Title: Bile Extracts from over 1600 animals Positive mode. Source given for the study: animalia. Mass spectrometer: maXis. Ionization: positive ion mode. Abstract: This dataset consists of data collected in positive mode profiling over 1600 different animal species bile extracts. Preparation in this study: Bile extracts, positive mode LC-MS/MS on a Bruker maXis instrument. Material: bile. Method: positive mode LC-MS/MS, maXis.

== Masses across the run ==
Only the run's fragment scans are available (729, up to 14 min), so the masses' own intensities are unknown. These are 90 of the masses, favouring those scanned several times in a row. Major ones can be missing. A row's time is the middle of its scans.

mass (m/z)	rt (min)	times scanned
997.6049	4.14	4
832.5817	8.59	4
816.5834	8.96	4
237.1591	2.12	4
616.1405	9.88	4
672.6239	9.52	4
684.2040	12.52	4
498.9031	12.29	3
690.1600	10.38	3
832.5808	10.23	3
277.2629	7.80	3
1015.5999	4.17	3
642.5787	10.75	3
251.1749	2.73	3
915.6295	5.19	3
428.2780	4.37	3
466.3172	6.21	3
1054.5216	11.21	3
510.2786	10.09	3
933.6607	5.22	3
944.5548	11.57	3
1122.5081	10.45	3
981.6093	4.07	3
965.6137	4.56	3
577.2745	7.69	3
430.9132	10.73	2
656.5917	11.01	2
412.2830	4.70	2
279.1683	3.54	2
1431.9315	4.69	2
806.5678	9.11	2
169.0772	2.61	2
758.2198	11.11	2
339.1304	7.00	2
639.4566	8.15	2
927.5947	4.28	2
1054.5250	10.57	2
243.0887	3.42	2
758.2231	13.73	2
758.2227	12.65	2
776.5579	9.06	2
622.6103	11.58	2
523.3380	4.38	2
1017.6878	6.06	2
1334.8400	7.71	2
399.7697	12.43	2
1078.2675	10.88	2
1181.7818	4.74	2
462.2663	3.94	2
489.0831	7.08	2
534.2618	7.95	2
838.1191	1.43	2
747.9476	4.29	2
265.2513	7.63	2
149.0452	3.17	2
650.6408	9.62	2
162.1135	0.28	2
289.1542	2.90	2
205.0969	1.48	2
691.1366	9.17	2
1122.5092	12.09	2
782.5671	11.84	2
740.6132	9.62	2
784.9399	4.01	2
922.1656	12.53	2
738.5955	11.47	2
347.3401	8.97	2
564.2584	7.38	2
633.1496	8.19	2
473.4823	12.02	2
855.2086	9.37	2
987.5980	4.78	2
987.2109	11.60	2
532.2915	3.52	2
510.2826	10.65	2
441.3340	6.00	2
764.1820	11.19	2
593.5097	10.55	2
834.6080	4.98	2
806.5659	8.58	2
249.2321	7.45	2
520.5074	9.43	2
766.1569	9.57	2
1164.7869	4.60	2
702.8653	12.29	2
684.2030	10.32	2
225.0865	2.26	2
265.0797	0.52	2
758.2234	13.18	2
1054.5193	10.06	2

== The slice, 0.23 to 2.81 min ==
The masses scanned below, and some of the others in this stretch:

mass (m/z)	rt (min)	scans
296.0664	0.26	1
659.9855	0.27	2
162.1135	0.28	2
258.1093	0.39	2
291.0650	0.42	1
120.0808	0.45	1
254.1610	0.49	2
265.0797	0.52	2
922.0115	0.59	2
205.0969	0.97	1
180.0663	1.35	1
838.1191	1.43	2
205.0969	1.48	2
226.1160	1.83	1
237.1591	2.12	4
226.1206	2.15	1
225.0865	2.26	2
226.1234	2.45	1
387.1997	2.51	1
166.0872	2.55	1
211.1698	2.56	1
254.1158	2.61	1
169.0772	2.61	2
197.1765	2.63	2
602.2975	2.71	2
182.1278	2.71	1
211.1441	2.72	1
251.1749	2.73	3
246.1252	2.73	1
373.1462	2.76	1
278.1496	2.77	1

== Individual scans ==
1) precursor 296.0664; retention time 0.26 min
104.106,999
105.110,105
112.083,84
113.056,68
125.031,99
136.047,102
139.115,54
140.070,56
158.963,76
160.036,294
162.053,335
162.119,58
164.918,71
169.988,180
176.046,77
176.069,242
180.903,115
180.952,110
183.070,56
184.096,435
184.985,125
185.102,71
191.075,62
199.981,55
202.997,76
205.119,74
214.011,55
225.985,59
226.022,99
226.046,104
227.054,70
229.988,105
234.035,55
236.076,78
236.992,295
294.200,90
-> Likely Glycero-3-phosphocholine, C[N+](C)(C)CCOP(=O)([O-])OCC(O)CO (C8H20NO6P, [M+K]+). This scan alone may not settle the call.
Possible structures for C8H20NO6P [M+K]+ (probability): Glycero-3-phosphocholine, C[N+](C)(C)CCOP(=O)([O-])OCC(O)CO, p=0.83 | something else, p=0.17
Peak formulas, by exact mass: 104.106 = C5H14NO+ choline | 140.070 = C7H10NO2+ | 176.046 = C6H11NO3P+ | 226.022 = C4H14KNO5P+ loss of C4H6O | 236.992 = C5H11KO6P+ (piece *CCOP(=O)([O-])OCC(O)CO)

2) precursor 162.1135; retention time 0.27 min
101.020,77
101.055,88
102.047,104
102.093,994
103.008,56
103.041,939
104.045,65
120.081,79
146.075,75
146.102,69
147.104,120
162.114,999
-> The ion is C7H16NO3+. This scan alone may not settle the call.

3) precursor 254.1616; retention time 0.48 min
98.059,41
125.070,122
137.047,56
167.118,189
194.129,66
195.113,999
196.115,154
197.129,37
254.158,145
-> [M+H]+ of C11H19N5O2; a weak lead is Verpacamide A, NC(N)=NCCCC1NC(=O)C2CCCN2C1=O or something close to it.
Peak formulas, by exact mass: 125.070 = C6H9N2O+ | 167.118 = C9H15N2O+ loss of C2H5N3O | 194.129 = C10H16N3O+ loss of CH4N2O | 195.113 = C10H15N2O2+ loss of CH5N3 | 254.158 = precursor

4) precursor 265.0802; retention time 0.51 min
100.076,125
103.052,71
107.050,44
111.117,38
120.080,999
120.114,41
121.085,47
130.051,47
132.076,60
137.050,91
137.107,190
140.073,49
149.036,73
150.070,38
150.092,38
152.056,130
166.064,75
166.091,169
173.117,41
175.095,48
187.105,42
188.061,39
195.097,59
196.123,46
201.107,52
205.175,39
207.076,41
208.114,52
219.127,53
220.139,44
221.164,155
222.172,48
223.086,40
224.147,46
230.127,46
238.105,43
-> Ion formula probably C10H14N2NaO5+. Another ion of the same compound would help confirm this.
Peak formulas, by exact mass: 100.076 = C5H10NO+ | 107.050 = C7H7O+ | 120.080 = C8H10N+ | 137.107 = C8H13N2+ | 149.036 = C7H5N2O2+ | 152.056 = C4H10NO5+ | 207.076 = C10H11N2O3+

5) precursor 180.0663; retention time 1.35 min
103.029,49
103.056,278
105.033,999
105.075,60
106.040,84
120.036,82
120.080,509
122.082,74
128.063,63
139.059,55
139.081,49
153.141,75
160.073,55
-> Likely Hippuric acid, O=C(O)CNC(=O)c1ccccc1 (C9H9NO3, [M+H]+).
Possible structures for C9H9NO3 [M+H]+ (probability): Hippuric acid, O=C(O)CNC(=O)c1ccccc1, p=0.71 | something else, p=0.29
Peak formulas, by exact mass: 103.056 = C8H7+ loss of CH3NO3 | 105.033 = C7H5O+ benzoyl

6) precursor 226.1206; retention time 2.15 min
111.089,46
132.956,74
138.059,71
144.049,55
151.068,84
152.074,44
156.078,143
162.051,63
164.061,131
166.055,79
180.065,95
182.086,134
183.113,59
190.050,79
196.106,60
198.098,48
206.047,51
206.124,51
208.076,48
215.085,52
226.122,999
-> Ion formula probably C15H16NO+. This scan alone may not settle the call.

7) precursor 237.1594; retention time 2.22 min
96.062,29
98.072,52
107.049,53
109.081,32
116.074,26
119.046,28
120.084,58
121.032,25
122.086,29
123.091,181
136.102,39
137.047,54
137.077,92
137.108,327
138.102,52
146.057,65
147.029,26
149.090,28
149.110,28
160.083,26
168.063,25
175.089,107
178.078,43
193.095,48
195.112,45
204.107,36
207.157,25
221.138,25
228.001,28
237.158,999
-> Precursor loses C3H6 to 195.112. Fragments with one fitting formula: 137.108 C8H13N2+. Formula: undetermined. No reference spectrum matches.

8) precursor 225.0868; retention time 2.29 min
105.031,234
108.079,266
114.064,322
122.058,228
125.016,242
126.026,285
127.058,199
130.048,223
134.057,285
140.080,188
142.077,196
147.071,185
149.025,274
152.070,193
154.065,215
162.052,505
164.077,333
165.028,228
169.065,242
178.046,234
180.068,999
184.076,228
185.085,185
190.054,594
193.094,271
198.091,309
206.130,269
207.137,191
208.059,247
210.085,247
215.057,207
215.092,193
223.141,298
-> Ion formula probably C10H13N2O4+. Much of the strong signal is not assigned to this ion.

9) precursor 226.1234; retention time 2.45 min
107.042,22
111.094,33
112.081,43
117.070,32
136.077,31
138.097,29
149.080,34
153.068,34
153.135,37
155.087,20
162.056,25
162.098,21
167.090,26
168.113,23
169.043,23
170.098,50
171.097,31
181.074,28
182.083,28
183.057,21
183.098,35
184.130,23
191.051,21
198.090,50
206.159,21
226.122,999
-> Ion formula probably C15H16NO+. This scan alone may not settle the call.

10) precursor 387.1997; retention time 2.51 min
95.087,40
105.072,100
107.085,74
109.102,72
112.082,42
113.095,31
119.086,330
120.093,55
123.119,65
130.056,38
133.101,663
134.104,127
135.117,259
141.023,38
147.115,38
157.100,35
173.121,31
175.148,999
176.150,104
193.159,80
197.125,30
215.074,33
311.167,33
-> Ion C19H31O8+, likely [M+H]+ of C19H30O8; structure open.
Peak formulas, by exact mass: 107.085 = C8H11+ | 109.102 = C8H13+ | 119.086 = C9H11+ | 133.101 = C10H13+ | 135.117 = C10H15+ | 175.148 = C13H19+ | 193.159 = C13H21O+

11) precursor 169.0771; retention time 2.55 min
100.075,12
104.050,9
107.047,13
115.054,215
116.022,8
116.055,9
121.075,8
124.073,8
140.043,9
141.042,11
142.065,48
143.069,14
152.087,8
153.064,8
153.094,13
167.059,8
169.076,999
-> Tentatively Norharman, c1ccc2c(c1)[nH]c1cnccc12 (C11H8N2, [M+H]+). This scan alone may not settle the call.
Possible structures for C11H8N2 [M+H]+ (probability): Norharman, c1ccc2c(c1)[nH]c1cnccc12, p=0.58 | Carboline, c1ccc2c(c1)[nH]c1ncccc12, p=0.04 | something else, p=0.38
Peak formulas, by exact mass: 104.050 = C7H6N+ loss of C4H3N | 115.054 = C9H7+ loss of C2H2N2 | 142.065 = C10H8N+ loss of HCN | 169.076 = precursor

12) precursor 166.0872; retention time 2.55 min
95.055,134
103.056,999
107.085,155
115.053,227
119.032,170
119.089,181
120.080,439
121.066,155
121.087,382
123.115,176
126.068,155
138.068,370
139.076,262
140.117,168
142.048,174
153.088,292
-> Ion C9H12NO2+, likely [M+H]+ of C9H11NO2; structure open. Much of the strong signal is not assigned to this ion.

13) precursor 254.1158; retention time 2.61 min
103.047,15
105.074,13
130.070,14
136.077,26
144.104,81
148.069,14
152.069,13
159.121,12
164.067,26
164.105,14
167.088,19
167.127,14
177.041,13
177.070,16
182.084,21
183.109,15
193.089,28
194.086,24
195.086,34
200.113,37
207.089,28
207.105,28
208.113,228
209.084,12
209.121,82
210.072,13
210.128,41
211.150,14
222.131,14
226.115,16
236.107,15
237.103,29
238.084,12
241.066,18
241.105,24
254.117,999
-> Ion C16H16NO2+, likely [M+H]+ of C16H15NO2; structure open. This scan alone may not settle the call.
Peak formulas, by exact mass: 136.077 = C8H10NO+ | 152.069 = C8H10NO2+ | 177.070 = C14H9+ loss of C2H7NO2 | 208.113 = C15H14N+ loss of CH2O2 | 236.107 = C16H14NO+ loss of H2O | 238.084 = C15H12NO2+ loss of CH4 | 254.117 = precursor

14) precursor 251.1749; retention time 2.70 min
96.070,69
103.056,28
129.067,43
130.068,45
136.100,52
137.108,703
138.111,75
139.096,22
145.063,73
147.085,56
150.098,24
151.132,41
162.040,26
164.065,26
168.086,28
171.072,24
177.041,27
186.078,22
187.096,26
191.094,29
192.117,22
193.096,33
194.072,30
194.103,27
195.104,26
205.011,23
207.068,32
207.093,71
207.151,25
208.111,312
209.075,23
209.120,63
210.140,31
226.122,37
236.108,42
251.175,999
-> Ion formula probably C14H23N2O2+. This scan alone may not settle the call.
Peak formulas, by exact mass: 129.067 = C5H9N2O2+ | 137.108 = C8H13N2+ | 193.096 = C10H13N2O2+ loss of C4H10 | 251.175 = precursor

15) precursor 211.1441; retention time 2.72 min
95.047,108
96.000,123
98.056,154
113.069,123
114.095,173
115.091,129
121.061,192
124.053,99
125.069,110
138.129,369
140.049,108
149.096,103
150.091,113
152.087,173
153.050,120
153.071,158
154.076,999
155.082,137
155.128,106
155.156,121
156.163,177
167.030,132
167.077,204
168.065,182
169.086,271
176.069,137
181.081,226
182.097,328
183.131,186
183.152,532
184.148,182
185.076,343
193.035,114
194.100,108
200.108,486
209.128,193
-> Ion formula probably C11H19N2O2+.

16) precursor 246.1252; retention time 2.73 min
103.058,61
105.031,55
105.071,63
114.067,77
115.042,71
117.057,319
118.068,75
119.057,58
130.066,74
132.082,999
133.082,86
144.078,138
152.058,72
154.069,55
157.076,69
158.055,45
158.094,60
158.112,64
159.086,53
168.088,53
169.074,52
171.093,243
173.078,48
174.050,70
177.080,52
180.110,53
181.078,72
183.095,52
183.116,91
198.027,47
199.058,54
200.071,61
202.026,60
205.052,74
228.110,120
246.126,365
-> Precursor loses C2H5NO2 to 171.093. Ranked ion formulas (unconfirmed): C13H16N3O2+ 0.13. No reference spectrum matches.

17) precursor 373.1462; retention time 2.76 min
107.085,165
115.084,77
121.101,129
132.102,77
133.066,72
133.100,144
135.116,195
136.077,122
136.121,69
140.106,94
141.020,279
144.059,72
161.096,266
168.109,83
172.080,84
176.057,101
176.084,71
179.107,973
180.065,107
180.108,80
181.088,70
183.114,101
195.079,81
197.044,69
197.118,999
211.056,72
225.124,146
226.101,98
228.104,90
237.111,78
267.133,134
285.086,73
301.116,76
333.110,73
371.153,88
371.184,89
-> Ion formula probably C17H25O9+. This scan alone may not settle the call.
Peak formulas, by exact mass: 107.085 = C8H11+ | 121.101 = C9H13+ | 133.066 = C9H9O+ | 133.100 = C10H13+ | 135.116 = C10H15+ | 161.096 = C11H13O+ | 179.107 = C11H15O2+ | 181.088 = C10H13O3+ | 195.079 = C14H11O+ | 197.044 = C9H9O5+ | 197.118 = C11H17O3+ | 237.111 = C13H17O4+

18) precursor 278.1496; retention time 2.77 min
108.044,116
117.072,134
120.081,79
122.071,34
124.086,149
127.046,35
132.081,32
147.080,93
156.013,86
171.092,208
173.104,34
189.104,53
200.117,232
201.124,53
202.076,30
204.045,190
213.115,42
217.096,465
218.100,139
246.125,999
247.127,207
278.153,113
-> Precursor loses CH4O to 246.125. Ranked ion formulas (unconfirmed): C14H20N3O3+ 0.29; C12H25NO4P+ 0.24. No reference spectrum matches.

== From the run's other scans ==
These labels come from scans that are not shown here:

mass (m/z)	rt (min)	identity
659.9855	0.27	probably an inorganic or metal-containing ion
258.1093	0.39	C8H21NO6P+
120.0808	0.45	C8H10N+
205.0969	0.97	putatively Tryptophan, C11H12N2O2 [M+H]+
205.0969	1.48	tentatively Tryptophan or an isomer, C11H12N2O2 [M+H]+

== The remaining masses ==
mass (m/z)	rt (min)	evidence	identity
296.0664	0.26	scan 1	likely Glycero-3-phosphocholine, C8H20NO6P [M+K]+
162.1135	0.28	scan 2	probably C7H16NO3+
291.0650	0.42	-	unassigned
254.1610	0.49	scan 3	tentatively Verpacamide A or an isomer, C11H19N5O2 [M+H]+
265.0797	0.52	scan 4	tentatively C10H14N2NaO5+
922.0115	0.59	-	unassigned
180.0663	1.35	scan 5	likely Hippuric acid, C9H9NO3 [M+H]+
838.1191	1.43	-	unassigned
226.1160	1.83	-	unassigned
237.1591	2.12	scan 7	unassigned
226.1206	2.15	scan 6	tentatively C15H16NO+
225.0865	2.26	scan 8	tentatively C10H13N2O4+ (the spectrum may be mixed)
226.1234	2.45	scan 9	tentatively C15H16NO+
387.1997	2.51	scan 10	probably C19H30O8 [M+H]+
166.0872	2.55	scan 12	probably C9H11NO2 [M+H]+ (the spectrum may be mixed)
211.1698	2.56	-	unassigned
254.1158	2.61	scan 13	probably C16H15NO2 [M+H]+
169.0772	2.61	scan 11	tentatively Norharman, C11H8N2 [M+H]+
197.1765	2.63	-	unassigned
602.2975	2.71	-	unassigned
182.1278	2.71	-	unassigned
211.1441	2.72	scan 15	tentatively C11H19N2O2+
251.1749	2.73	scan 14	tentatively C14H23N2O2+
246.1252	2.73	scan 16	unassigned
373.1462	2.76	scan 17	tentatively C17H25O9+
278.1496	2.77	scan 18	unassigned